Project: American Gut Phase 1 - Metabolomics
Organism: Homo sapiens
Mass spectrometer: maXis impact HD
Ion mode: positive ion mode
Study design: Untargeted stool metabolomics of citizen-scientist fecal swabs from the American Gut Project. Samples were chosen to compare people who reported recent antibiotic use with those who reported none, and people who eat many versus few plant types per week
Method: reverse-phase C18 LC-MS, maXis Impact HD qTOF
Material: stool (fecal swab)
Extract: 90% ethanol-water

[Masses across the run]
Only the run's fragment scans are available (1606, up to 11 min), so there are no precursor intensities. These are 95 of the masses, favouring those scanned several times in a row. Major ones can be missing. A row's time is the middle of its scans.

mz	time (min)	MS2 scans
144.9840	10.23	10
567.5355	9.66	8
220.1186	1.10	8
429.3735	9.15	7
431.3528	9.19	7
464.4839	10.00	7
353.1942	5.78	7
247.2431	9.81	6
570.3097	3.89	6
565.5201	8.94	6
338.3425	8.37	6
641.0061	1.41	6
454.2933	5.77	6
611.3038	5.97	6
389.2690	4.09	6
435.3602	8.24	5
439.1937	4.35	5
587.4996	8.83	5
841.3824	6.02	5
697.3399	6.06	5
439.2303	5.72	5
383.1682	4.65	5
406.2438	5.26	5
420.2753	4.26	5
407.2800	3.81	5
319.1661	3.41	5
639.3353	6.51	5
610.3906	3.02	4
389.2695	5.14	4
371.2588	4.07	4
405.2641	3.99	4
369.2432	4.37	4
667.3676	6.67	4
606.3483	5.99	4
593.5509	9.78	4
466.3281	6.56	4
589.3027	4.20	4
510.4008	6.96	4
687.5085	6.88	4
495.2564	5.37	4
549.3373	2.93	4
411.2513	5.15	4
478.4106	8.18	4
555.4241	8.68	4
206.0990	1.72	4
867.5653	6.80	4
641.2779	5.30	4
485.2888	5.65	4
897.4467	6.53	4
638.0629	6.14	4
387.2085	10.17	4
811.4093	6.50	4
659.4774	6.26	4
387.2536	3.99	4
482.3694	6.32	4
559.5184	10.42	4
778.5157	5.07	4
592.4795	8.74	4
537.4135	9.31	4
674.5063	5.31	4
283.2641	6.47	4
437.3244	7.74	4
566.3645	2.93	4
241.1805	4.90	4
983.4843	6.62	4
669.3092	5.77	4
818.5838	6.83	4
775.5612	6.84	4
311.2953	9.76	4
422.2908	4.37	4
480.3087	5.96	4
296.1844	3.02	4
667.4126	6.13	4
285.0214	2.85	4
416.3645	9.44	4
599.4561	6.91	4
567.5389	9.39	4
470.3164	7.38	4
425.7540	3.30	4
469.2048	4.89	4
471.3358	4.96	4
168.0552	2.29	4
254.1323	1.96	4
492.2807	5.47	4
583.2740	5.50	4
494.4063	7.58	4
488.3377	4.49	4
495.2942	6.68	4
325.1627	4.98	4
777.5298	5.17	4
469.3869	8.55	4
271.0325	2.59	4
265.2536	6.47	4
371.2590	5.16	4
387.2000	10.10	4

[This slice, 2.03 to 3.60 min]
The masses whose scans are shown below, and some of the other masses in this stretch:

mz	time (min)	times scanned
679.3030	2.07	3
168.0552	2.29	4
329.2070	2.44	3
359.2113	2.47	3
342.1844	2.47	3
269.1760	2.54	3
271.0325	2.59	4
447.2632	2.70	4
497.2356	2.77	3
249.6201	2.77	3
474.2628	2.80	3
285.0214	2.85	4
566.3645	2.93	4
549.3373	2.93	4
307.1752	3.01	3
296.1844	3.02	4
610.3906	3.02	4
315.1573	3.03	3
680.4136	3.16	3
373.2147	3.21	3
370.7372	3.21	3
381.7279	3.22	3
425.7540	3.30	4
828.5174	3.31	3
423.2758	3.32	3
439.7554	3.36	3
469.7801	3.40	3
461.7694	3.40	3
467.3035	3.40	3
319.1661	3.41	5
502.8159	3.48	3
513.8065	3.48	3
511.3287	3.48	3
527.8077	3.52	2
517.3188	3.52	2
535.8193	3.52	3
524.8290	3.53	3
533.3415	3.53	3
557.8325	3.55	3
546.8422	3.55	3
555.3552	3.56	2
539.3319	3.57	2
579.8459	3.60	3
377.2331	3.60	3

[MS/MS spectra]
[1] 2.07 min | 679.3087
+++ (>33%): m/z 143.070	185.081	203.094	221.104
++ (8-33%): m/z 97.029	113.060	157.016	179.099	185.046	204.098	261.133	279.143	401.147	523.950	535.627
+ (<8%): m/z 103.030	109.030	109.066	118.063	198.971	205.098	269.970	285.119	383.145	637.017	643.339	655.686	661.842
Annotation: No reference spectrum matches. No formula scored well. By mass alone: 97.029 C5H5O2+.

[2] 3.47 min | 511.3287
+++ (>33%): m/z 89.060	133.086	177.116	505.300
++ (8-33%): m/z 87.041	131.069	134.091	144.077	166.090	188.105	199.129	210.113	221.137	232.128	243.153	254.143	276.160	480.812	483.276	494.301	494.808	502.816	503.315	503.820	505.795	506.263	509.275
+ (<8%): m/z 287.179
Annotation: Tentative composition C28H47O8+. This scan alone may not settle the call.

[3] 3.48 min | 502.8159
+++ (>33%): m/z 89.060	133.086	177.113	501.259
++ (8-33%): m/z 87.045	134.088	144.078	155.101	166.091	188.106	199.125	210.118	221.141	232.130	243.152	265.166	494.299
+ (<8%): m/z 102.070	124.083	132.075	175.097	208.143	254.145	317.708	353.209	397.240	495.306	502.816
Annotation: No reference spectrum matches. No formula scored well. By mass alone: 89.060 C4H9O2+. Often a marker: 89.060 (polyethylene glycol unit); isomers are possible.

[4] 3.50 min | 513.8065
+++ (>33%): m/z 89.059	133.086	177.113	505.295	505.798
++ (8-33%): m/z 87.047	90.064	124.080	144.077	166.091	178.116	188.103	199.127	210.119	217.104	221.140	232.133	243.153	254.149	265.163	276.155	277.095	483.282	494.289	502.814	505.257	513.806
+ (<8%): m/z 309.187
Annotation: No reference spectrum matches. No formula scored well. By mass alone: 89.059 C4H9O2+. Often a marker: 89.059 (polyethylene glycol unit); isomers are possible.

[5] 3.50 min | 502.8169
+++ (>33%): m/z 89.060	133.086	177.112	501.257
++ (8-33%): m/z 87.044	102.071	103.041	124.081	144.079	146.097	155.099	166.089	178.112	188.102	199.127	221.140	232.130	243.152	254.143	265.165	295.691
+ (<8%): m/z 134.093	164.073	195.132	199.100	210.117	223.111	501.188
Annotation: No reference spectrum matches. No formula scored well. By mass alone: 146.097 C10H12N+, 89.060 C4H9O2+, 87.044 C4H7O2+. Often a marker: 89.060 (polyethylene glycol unit); isomers are possible.

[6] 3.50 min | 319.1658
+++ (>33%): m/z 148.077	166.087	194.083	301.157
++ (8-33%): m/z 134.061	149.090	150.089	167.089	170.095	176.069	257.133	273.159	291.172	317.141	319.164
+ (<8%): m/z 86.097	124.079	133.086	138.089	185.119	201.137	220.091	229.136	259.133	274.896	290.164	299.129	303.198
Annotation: Tentative composition C17H23N2O4+. This scan alone may not settle the call.

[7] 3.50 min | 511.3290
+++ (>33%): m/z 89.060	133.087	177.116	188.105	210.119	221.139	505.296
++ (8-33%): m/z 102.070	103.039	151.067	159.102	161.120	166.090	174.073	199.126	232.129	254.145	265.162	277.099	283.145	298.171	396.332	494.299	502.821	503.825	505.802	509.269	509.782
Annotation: Tentative composition C28H47O8+. This scan alone may not settle the call. Much of the strong signal is not assigned to this ion.

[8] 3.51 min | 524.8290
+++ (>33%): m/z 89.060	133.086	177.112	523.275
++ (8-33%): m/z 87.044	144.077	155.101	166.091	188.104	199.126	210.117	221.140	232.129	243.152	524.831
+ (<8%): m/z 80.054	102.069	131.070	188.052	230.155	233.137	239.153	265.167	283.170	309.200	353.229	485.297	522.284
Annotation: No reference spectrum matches. No formula scored well. By mass alone: 131.070 C6H11O3+, 89.060 C4H9O2+, 87.044 C4H7O2+. Often a marker: 89.060 (polyethylene glycol unit); isomers are possible.

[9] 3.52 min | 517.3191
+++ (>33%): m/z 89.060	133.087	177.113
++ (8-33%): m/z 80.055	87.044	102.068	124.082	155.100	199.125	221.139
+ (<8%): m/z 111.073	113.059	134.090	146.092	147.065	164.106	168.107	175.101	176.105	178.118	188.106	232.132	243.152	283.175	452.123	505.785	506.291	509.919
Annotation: Tentative composition C23H49O12+.

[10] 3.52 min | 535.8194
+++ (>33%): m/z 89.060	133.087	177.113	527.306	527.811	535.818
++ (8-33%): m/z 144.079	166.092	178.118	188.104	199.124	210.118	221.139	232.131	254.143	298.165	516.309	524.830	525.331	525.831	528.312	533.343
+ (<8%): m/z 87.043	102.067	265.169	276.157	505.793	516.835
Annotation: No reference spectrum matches. No formula scored well. By mass alone: 89.060 C4H9O2+, 87.043 C4H7O2+. Often a marker: 89.060 (polyethylene glycol unit); isomers are possible.

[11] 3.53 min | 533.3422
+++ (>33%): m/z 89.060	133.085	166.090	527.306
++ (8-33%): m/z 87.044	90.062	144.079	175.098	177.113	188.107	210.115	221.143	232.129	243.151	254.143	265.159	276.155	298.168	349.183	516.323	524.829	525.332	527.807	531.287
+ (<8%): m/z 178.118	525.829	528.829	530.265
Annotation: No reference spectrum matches. No formula scored well. By mass alone: 89.060 C4H9O2+, 87.044 C4H7O2+. Often a marker: 89.060 (polyethylene glycol unit); isomers are possible.

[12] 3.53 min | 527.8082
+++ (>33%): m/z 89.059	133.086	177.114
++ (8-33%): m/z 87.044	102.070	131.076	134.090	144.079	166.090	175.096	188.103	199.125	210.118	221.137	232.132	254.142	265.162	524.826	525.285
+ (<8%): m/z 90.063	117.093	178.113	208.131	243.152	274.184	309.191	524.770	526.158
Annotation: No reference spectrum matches. No formula scored well. By mass alone: 89.059 C4H9O2+, 87.044 C4H7O2+. Often a marker: 89.059 (polyethylene glycol unit); isomers are possible.

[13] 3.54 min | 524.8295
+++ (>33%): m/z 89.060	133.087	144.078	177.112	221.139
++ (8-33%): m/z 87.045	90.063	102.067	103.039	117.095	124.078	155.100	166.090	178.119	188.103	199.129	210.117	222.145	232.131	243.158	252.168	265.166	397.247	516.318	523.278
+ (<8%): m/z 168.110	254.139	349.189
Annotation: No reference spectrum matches. No formula scored well. By mass alone: 103.039 C4H7O3+, 89.060 C4H9O2+, 87.045 C4H7O2+. Often a marker: 89.060 (polyethylene glycol unit); isomers are possible.

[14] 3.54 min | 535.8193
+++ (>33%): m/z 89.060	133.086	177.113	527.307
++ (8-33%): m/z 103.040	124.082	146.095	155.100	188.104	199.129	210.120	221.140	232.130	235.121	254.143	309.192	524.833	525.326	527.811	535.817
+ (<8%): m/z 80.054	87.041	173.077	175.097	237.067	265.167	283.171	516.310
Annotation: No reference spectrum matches. No formula scored well. By mass alone: 146.095 C10H12N+, 89.060 C4H9O2+. Often a marker: 89.060 (polyethylene glycol unit); isomers are possible.

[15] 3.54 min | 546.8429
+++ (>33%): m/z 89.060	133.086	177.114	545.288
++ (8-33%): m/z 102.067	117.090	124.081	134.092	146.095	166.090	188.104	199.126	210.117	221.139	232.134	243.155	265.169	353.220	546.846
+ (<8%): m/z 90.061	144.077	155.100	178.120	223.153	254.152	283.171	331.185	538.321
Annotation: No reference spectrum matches. No formula scored well. By mass alone: 89.060 C4H9O2+. Often a marker: 89.060 (polyethylene glycol unit); isomers are possible.

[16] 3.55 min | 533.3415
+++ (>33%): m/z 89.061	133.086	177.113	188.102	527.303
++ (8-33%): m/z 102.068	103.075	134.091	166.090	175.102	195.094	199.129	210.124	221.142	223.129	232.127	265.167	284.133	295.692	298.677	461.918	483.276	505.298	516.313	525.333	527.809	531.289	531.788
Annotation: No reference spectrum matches. No formula scored well. Neutral losses: NH3 to 516.313.

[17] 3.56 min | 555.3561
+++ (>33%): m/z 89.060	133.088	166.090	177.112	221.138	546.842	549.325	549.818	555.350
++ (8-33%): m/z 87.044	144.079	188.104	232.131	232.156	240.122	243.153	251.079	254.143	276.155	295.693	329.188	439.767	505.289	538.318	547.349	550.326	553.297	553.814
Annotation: Tentative composition C30H51O9+. This scan alone may not settle the call. Much of the strong signal is not assigned to this ion.

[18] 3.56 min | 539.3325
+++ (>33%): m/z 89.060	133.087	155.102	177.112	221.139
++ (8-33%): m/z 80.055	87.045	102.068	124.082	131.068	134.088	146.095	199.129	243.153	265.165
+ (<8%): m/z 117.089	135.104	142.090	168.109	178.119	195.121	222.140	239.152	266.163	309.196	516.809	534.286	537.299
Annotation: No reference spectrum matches. No formula scored well. By mass alone: 89.060 C4H9O2+, 87.045 C4H7O2+. Often a marker: 89.060 (polyethylene glycol unit); isomers are possible.

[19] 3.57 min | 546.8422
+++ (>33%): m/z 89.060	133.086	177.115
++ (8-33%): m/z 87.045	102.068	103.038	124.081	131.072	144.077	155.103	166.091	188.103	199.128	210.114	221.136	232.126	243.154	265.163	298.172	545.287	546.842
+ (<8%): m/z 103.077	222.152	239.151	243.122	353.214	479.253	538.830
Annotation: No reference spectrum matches. No formula scored well. By mass alone: 103.038 C4H7O3+, 89.060 C4H9O2+, 87.045 C4H7O2+. Often a marker: 89.060 (polyethylene glycol unit); isomers are possible.

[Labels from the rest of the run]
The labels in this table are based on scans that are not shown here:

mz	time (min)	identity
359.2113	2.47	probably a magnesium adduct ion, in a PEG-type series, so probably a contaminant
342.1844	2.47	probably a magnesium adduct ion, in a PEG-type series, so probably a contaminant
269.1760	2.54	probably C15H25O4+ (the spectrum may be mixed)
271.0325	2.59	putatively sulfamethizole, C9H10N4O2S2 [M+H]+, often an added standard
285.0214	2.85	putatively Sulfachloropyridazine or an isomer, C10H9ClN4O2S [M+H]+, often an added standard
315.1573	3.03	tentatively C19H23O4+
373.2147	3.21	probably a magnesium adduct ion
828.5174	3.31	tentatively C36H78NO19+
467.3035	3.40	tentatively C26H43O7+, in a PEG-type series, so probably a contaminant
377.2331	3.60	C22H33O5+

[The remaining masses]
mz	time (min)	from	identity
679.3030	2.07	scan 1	unlabelled
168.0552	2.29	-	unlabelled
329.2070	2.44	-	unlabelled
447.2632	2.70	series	likely an ethoxylated polymer, one of a series with steps of C2H4O
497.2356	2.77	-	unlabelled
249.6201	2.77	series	likely an ethoxylated polymer, one of a series with steps of C2H4O
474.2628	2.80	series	likely an ethoxylated polymer, one of a series with steps of C2H4O
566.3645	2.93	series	likely an ethoxylated polymer, one of a series with steps of C2H4O
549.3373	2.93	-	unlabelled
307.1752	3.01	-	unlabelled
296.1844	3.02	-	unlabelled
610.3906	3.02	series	likely an ethoxylated polymer, one of a series with steps of C2H4O
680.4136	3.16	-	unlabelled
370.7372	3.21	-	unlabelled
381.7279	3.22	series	likely an ethoxylated polymer, one of a series with steps of C2H4O
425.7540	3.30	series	likely an ethoxylated polymer, one of a series with steps of C2H4O
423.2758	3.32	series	likely an ethoxylated polymer, one of a series with steps of C2H4O
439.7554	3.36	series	likely an ethoxylated polymer, one of a series with steps of C2H4O
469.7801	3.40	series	likely an ethoxylated polymer, one of a series with steps of C2H4O
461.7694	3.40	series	likely an ethoxylated polymer, one of a series with steps of C2H4O
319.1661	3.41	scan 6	tentatively C17H23N2O4+
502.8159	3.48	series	likely an ethoxylated polymer, one of a series with steps of C2H4O
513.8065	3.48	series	likely an ethoxylated polymer, one of a series with steps of C2H4O
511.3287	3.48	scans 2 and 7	tentatively C28H47O8+, in a PEG-type series, so probably a contaminant
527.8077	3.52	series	likely an ethoxylated polymer, one of a series with steps of C2H4O
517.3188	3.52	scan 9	tentatively C23H49O12+
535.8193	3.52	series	likely an ethoxylated polymer, one of a series with steps of C2H4O
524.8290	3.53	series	likely an ethoxylated polymer, one of a series with steps of C2H4O
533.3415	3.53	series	likely an ethoxylated polymer, one of a series with steps of C2H4O
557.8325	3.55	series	likely an ethoxylated polymer, one of a series with steps of C2H4O
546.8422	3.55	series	likely an ethoxylated polymer, one of a series with steps of C2H4O
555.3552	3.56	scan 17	tentatively C30H51O9+ (the spectrum may be mixed), in a PEG-type series, so probably a contaminant
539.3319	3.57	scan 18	unlabelled
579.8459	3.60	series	likely an ethoxylated polymer, one of a series with steps of C2H4O